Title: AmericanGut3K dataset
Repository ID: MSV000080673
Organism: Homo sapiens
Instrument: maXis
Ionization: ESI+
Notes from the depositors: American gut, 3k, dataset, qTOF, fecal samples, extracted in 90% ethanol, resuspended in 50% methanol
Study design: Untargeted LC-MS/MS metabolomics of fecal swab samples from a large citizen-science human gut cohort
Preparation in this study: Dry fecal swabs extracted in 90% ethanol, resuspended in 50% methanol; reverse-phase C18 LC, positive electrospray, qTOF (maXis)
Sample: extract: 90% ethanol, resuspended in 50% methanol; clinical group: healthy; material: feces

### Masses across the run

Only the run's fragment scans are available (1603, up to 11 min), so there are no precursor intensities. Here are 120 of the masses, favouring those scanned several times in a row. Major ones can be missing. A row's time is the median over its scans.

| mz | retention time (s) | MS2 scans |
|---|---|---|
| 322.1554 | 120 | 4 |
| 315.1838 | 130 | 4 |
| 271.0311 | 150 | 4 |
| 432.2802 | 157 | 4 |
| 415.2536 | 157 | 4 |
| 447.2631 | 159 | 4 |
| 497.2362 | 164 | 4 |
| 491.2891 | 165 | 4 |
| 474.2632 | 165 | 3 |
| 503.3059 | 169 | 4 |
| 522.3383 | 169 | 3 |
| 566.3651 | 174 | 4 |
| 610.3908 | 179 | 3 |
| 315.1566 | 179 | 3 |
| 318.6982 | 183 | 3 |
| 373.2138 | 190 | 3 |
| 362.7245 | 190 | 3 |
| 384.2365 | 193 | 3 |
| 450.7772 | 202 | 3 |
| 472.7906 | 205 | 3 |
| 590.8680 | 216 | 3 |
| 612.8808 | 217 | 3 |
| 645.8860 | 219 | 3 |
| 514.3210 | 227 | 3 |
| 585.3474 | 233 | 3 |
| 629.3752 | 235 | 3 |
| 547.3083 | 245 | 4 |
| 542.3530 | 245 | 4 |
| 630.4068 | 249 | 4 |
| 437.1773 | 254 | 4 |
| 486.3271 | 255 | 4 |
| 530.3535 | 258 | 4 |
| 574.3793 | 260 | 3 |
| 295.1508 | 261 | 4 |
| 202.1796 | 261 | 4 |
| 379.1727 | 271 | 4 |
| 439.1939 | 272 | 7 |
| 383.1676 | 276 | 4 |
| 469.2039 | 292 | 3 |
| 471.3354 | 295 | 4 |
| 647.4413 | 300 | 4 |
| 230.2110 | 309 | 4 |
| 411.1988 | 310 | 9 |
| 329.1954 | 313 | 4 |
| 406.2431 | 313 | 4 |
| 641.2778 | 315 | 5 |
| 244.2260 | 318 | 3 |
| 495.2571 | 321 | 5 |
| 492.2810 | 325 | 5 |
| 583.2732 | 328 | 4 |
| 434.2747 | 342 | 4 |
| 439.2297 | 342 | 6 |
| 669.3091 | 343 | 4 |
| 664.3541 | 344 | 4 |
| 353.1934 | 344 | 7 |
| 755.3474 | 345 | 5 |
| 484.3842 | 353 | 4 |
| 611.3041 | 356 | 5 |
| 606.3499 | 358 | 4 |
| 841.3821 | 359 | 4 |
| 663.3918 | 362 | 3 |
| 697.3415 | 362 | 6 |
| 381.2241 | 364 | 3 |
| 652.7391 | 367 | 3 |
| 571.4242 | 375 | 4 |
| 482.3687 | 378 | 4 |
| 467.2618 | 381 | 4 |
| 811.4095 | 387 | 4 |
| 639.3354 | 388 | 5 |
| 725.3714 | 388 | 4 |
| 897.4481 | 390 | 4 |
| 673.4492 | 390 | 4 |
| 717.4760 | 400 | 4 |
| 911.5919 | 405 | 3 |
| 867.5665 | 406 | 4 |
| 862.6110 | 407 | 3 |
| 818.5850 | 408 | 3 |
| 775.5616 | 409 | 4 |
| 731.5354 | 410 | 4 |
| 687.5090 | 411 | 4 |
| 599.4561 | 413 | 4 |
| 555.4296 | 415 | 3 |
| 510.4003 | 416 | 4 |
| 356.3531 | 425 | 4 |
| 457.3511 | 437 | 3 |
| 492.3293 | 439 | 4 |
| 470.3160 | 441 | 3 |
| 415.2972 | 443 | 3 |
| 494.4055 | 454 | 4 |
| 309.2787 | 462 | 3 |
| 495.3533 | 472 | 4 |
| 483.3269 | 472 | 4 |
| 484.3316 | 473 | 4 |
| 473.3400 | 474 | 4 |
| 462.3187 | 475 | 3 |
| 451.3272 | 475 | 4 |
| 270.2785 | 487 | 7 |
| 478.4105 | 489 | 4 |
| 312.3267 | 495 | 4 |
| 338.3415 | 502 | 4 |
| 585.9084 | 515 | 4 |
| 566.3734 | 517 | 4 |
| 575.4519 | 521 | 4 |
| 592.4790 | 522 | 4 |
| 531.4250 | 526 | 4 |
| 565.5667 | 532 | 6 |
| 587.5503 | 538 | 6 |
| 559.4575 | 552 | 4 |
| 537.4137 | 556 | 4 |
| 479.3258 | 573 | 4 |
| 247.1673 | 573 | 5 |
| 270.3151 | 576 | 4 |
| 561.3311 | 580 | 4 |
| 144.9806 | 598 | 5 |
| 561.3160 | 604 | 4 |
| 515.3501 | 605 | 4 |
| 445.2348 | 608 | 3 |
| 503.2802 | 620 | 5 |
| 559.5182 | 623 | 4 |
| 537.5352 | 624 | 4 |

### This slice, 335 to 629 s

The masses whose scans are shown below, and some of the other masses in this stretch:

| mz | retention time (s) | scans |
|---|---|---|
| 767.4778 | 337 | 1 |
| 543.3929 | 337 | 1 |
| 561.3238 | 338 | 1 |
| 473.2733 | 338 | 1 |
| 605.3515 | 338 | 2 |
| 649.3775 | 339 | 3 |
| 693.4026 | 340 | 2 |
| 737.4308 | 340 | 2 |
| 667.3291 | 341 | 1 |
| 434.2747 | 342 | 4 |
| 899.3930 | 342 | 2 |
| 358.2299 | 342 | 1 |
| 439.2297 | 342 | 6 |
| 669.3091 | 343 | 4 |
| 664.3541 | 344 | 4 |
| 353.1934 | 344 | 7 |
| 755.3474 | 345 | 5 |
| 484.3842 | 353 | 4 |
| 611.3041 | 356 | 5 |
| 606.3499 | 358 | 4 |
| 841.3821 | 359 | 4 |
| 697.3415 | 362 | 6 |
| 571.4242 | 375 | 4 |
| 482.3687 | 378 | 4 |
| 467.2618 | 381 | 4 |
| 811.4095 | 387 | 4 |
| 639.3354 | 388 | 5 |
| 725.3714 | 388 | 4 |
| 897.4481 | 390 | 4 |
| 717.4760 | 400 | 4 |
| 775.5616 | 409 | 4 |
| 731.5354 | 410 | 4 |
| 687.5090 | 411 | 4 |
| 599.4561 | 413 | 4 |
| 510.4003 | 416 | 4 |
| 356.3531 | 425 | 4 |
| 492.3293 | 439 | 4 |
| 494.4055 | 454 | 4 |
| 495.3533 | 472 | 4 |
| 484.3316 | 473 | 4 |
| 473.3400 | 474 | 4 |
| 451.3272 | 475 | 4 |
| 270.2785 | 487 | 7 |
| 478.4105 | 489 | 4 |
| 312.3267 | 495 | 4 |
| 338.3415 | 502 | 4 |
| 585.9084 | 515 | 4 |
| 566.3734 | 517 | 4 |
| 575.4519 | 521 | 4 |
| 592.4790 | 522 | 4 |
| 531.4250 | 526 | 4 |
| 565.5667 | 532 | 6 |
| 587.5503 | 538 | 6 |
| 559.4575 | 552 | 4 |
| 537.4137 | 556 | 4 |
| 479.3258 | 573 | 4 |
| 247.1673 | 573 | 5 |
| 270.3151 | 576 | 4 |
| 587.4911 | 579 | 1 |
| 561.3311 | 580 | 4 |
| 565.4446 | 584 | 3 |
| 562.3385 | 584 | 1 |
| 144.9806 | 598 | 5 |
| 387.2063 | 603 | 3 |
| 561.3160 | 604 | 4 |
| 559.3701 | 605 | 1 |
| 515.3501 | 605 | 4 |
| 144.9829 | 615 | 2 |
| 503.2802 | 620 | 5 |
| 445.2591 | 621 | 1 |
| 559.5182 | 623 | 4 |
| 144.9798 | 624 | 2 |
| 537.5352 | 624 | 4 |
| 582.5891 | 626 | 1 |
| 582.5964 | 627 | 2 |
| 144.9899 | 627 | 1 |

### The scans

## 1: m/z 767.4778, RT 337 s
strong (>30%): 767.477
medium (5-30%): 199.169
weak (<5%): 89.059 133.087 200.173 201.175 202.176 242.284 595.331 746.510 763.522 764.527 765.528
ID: [M+Na]+ of C36H72O15; best candidate, uncertain: CCCCCCCCCC(=O)OCCOCCOCCOCCOCCOCCOCCOCCOCCOCCOCCOCCOCCO.
Chance of each structure for C36H72O15 [M+Na]+:
  CCCCCCCCCC(=O)OCCOCCOCCOCCOCCOCCOCCOCCOCCOCCOCCOCCOCCO 63%
  not listed 37%
Fragment ions:
  89.059 C4H9O2+
  199.169 C12H23O2+
  595.331 C26H52NaO13+
  767.477 precursor

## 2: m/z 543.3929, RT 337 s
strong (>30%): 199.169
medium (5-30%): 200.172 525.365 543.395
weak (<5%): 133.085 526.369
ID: Formula candidates: C28H55N4O4S+ 0.11. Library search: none.

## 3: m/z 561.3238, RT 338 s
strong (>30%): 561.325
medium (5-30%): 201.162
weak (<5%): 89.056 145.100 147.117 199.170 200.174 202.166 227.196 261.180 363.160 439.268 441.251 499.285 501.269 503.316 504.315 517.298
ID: Likely CCCCCCCCCC(=O)OCCOCCOCCOCCOCCOCCOCCOCC(=O)O (C26H50O11, [M+Na]+).
Chance of each structure for C26H50O11 [M+Na]+:
  CCCCCCCCCC(=O)OCCOCCOCCOCCOCCOCCOCCOCC(=O)O 70%
  not listed 30%
Fragment ions:
  145.100 C11H13+
  147.117 C11H15+
  199.170 C12H23O2+ from *CCOC(=O)CCCCCCCCC
  201.162 C15H21+
  363.160 C14H28NaO9+
  499.285 C24H44NaO9+ (C2H6O2 lost)
  501.269 C23H42NaO10+ (C3H8O lost)
  503.316 C24H48NaO9+ (C2H2O2 lost)
  561.325 precursor

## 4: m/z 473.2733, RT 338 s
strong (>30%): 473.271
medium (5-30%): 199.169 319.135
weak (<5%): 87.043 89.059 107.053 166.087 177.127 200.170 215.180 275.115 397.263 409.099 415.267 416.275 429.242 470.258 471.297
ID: [M+Na]+ of C22H42O9; best candidate, uncertain: CCCCCCCCCC(=O)OCCOCCOCCOCCOCCOCC(=O)O. This scan alone may not settle the call.
Chance of each structure for C22H42O9 [M+Na]+:
  CCCCCCCCCC(=O)OCCOCCOCCOCCOCCOCC(=O)O 60%
  not listed 40%
Fragment ions:
  87.043 C4H7O2+
  89.059 C4H9O2+
  177.127 C12H17O+
  199.169 C12H23O2+
  215.180 C16H23+
  319.135 C12H24NaO8+
  473.271 precursor

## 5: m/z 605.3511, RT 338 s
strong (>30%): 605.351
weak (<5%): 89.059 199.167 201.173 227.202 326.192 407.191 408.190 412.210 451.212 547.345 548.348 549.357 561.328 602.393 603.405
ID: Likely CCCCCCCCCC(=O)OCCOCCOCCOCCOCCOCCOCCOCCOCC(=O)O (C28H54O12, [M+Na]+).

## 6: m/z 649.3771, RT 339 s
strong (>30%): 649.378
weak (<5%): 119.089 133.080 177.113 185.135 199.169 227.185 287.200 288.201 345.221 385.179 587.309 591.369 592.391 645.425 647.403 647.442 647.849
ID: Tentative composition C30H58NaO13+. This scan alone may not settle the call.

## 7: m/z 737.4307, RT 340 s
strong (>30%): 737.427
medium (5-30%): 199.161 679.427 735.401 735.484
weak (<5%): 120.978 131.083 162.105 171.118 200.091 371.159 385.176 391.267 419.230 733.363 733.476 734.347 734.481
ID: Composition C34H66NaO15+; not identified further. This ion alone may not settle the call.

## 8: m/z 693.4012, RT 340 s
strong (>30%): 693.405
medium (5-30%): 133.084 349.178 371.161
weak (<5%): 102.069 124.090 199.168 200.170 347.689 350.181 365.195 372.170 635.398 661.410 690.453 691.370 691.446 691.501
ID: Tentative composition C32H62NaO14+. This ion alone may not settle the call.

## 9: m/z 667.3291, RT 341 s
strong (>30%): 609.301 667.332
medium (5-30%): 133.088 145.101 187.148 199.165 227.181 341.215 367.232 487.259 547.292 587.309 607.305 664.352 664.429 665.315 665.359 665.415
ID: Tentative composition C32H52NaO13+. This scan alone may not settle the call.

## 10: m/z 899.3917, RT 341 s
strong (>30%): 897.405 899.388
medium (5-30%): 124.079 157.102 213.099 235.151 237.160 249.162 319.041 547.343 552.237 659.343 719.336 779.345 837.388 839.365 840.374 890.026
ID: Tentative composition C41H64NaO20+. This scan alone may not settle the call.
Fragment ions:
  157.102 C12H13+
  319.041 C13H12NaO8+
  547.343 C26H52NaO10+
  837.388 C40H62NaO17+ (CH2O3 lost)
  839.365 C39H60NaO18+ (C2H4O2 lost)
  899.388 precursor

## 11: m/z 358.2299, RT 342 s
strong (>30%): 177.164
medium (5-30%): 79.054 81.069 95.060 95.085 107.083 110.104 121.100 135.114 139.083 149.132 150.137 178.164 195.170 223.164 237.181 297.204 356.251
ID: By mass alone: 149.132 C11H17+, 121.100 C9H13+, 95.085 C7H11+, 95.060 C5H7N2+, 81.069 C6H9+, 79.054 C6H7+. No formula scored well. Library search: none.

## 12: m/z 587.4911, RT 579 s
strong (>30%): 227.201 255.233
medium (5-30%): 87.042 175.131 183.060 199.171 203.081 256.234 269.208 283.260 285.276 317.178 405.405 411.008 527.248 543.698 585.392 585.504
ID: Tentative composition C34H67O7+. This scan alone may not settle the call.
Fragment ions:
  227.201 C14H27O2+
  255.233 C16H31O2+

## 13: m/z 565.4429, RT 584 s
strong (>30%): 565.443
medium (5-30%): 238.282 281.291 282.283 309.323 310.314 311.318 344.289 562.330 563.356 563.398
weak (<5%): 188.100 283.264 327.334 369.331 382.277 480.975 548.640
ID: Tentative composition C32H62NaO6+. This ion alone may not settle the call.

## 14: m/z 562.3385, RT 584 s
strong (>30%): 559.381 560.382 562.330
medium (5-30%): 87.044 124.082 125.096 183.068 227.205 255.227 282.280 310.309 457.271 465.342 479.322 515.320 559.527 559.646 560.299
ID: By mass alone: 125.096 C8H13O+, 87.044 C4H7O2+. No formula scored well. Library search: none.

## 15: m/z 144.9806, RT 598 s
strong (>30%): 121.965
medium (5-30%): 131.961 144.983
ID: Tentative composition C2H7ClO3P+. This scan alone may not settle the call. Some main peaks are unassigned, so the spectrum may be mixed.

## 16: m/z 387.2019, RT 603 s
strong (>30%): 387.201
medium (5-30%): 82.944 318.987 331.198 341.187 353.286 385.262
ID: Tentative composition C20H27N4O4+.

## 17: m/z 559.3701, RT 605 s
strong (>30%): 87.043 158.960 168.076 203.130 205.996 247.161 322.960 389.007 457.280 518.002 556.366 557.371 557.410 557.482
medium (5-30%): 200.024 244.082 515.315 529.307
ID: By mass alone: 168.076 C7H10N3O2+, 87.043 C4H7O2+. No formula scored well. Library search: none.

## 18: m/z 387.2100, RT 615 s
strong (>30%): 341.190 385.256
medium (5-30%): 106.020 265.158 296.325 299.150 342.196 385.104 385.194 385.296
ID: Tentative composition C22H31N2O2S+. This scan alone may not settle the call.

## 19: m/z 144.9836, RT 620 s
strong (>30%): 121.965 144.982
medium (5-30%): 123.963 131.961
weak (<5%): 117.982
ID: Tentative composition C5H2N2NaS+. This scan alone may not settle the call. Some main peaks are unassigned, so the spectrum may be mixed.

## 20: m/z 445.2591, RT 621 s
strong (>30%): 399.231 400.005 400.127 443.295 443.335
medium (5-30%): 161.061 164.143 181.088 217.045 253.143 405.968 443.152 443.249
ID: Tentative composition C27H33N4O2+. This scan alone may not settle the call.

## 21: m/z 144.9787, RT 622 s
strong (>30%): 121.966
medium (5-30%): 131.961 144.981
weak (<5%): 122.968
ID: Reads as inorganic or metal-containing ion. This scan alone may not settle the call.

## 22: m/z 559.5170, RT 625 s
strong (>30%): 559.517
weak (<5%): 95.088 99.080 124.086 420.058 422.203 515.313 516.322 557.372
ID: Tentative composition C34H68N2NaO2+. This ion alone may not settle the call.

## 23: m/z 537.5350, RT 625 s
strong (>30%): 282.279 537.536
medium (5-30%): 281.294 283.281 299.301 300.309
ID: Tentatively N-[2-(hexadecanoylamino)ethyl]hexadecanamide, CCCCCCCCCCCCCCCC(=O)NCCNC(=O)CCCCCCCCCCCCCCC or a related isomer (C34H68N2O2, [M+H]+). This scan alone may not settle the call.
Fragment ions:
  281.294 C18H37N2+
  282.279 C18H36NO+
  537.536 precursor

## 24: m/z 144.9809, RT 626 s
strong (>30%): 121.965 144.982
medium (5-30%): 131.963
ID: Reads as inorganic or metal-containing ion.

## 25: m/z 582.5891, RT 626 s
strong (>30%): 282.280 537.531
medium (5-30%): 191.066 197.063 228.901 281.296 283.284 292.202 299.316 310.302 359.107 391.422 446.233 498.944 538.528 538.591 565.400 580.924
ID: Tentatively N-[2-(hexadecanoylamino)ethyl]octadecanamide, CCCCCCCCCCCCCCCCCC(=O)NCCNC(=O)CCCCCCCCCCCCCCC or a related isomer (C36H72N2O2, [M+NH4]+). This scan alone may not settle the call.
Fragment ions:
  281.296 C18H37N2+
  282.280 C18H36NO+
  537.531 C34H69N2O2+ (C2H7N lost)
  538.528 C33H68N3O2+ (C3H8 lost)

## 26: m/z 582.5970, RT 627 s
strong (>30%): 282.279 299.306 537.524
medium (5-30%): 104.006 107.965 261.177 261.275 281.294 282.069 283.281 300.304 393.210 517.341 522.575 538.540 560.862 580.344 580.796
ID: Tentative composition C36H76N3O2+. This scan alone may not settle the call.
Chance of each structure for C36H72N2O2 [M+NH4]+:
  N-[2-(hexadecanoylamino)ethyl]octadecanamide, CCCCCCCCCCCCCCCCCC(=O)NCCNC(=O)CCCCCCCCCCCCCCC 35%
  not listed 65%
Fragment ions:
  281.294 C18H37N2+
  282.279 C18H36NO+
  299.306 C18H39N2O+

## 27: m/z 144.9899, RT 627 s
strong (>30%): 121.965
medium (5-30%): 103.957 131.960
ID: Reads as inorganic or metal-containing ion.

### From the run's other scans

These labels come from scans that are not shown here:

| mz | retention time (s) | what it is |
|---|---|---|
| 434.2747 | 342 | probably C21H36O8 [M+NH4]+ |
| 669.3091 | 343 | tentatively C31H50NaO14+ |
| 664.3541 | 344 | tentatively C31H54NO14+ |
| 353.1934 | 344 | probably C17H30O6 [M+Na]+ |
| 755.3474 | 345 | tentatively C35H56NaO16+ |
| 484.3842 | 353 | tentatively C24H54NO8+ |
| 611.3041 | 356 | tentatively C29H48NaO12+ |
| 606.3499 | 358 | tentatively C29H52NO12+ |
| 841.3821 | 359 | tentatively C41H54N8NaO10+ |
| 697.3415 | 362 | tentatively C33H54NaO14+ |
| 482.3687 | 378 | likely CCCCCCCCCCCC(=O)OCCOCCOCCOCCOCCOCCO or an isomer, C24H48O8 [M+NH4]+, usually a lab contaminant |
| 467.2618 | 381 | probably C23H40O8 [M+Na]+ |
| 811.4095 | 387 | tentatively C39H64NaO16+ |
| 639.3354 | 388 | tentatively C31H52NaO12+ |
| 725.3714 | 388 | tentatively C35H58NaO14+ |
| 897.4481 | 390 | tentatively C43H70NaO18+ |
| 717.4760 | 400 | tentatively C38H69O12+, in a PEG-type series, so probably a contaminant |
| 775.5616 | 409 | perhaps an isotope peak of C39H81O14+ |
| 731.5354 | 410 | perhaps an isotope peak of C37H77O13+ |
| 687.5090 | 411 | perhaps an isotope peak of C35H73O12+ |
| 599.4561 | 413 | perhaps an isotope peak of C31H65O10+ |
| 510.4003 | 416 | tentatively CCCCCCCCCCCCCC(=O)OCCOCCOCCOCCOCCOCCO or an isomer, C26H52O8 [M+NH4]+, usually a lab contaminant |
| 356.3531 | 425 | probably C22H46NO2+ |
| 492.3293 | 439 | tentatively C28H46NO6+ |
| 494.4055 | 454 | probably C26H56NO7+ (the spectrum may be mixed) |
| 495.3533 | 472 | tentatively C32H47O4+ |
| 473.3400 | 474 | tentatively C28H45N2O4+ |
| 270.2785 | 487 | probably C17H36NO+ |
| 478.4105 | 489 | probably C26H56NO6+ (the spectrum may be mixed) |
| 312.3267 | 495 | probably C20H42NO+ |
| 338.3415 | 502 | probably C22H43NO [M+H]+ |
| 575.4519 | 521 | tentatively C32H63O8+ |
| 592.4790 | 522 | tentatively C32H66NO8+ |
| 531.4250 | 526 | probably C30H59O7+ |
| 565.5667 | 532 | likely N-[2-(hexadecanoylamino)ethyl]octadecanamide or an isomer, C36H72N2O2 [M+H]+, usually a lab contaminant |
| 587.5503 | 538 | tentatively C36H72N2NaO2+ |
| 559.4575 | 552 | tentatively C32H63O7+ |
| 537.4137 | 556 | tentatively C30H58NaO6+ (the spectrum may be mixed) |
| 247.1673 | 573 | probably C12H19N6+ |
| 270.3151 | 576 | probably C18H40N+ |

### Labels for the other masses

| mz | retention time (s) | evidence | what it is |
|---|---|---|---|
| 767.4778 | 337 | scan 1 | tentatively CCCCCCCCCC(=O)OCCOCCOCCOCCOCCOCCOCCOCCOCCOCCOCCOCCOCCO, C36H72O15 [M+Na]+, usually a lab contaminant |
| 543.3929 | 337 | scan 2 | unknown |
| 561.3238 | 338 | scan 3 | likely CCCCCCCCCC(=O)OCCOCCOCCOCCOCCOCCOCCOCC(=O)O, C26H50O11 [M+Na]+, usually a lab contaminant |
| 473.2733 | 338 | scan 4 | tentatively CCCCCCCCCC(=O)OCCOCCOCCOCCOCCOCC(=O)O, C22H42O9 [M+Na]+, usually a lab contaminant |
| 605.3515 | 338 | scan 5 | likely CCCCCCCCCC(=O)OCCOCCOCCOCCOCCOCCOCCOCCOCC(=O)O, C28H54O12 [M+Na]+, usually a lab contaminant |
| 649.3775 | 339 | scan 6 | tentatively C30H58NaO13+, in a PEG-type series, so probably a contaminant |
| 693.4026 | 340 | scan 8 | tentatively C32H62NaO14+, in a PEG-type series, so probably a contaminant |
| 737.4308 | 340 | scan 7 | probably C34H66NaO15+, in a PEG-type series, so probably a contaminant |
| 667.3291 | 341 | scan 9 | tentatively C32H52NaO13+ |
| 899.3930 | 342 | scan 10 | tentatively C41H64NaO20+ |
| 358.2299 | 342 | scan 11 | unknown |
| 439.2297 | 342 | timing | probably [M+Na]+ of the molecule that gives 434.2747 (C21H36O8) |
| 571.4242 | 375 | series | likely a PEG-type polymer or detergent, one of a series 44.026 Da apart in neutral mass |
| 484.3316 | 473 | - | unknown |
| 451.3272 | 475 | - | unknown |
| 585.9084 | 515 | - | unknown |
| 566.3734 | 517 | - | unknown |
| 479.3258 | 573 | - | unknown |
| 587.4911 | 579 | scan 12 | tentatively C34H67O7+ |
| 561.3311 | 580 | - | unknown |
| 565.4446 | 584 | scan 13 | tentatively C32H62NaO6+ |
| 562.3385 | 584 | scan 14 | unknown |
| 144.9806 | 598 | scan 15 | tentatively C2H7ClO3P+ (the spectrum may be mixed) |
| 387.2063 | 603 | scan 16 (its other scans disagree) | tentatively C20H27N4O4+ |
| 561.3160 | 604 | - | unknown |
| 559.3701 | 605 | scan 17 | unknown |
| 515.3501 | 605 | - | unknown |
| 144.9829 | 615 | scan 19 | tentatively C5H2N2NaS+ (the spectrum may be mixed) |
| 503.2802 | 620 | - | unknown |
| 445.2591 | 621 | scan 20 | tentatively C27H33N4O2+ |
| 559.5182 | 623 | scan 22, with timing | probably [M+Na]+ of the molecule that gives 537.5352 (tentatively N-[2-(hexadecanoylamino)ethyl]hexadecanamide or an isomer), usually a lab contaminant |
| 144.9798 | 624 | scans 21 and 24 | probably an inorganic or metal-containing ion |
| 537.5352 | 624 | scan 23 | tentatively N-[2-(hexadecanoylamino)ethyl]hexadecanamide or an isomer, C34H68N2O2 [M+H]+, usually a lab contaminant |
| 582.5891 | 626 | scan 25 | tentatively N-[2-(hexadecanoylamino)ethyl]octadecanamide or an isomer, C36H72N2O2 [M+NH4]+, usually a lab contaminant |
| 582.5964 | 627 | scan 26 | tentatively C36H76N3O2+ |
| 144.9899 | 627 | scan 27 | probably an inorganic or metal-containing ion |

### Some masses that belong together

- At 342 s, 2 masses probably come from one molecule, C21H36O8: 434.2747 [M+NH4]+ and 439.2297 [M+Na]+.
- At 624 s, 2 masses probably come from one molecule, tentatively N-[2-(hexadecanoylamino)ethyl]hexadecanamide or an isomer (C34H68N2O2), usually a lab contaminant: 537.5352 [M+H]+ and 559.5182 [M+Na]+.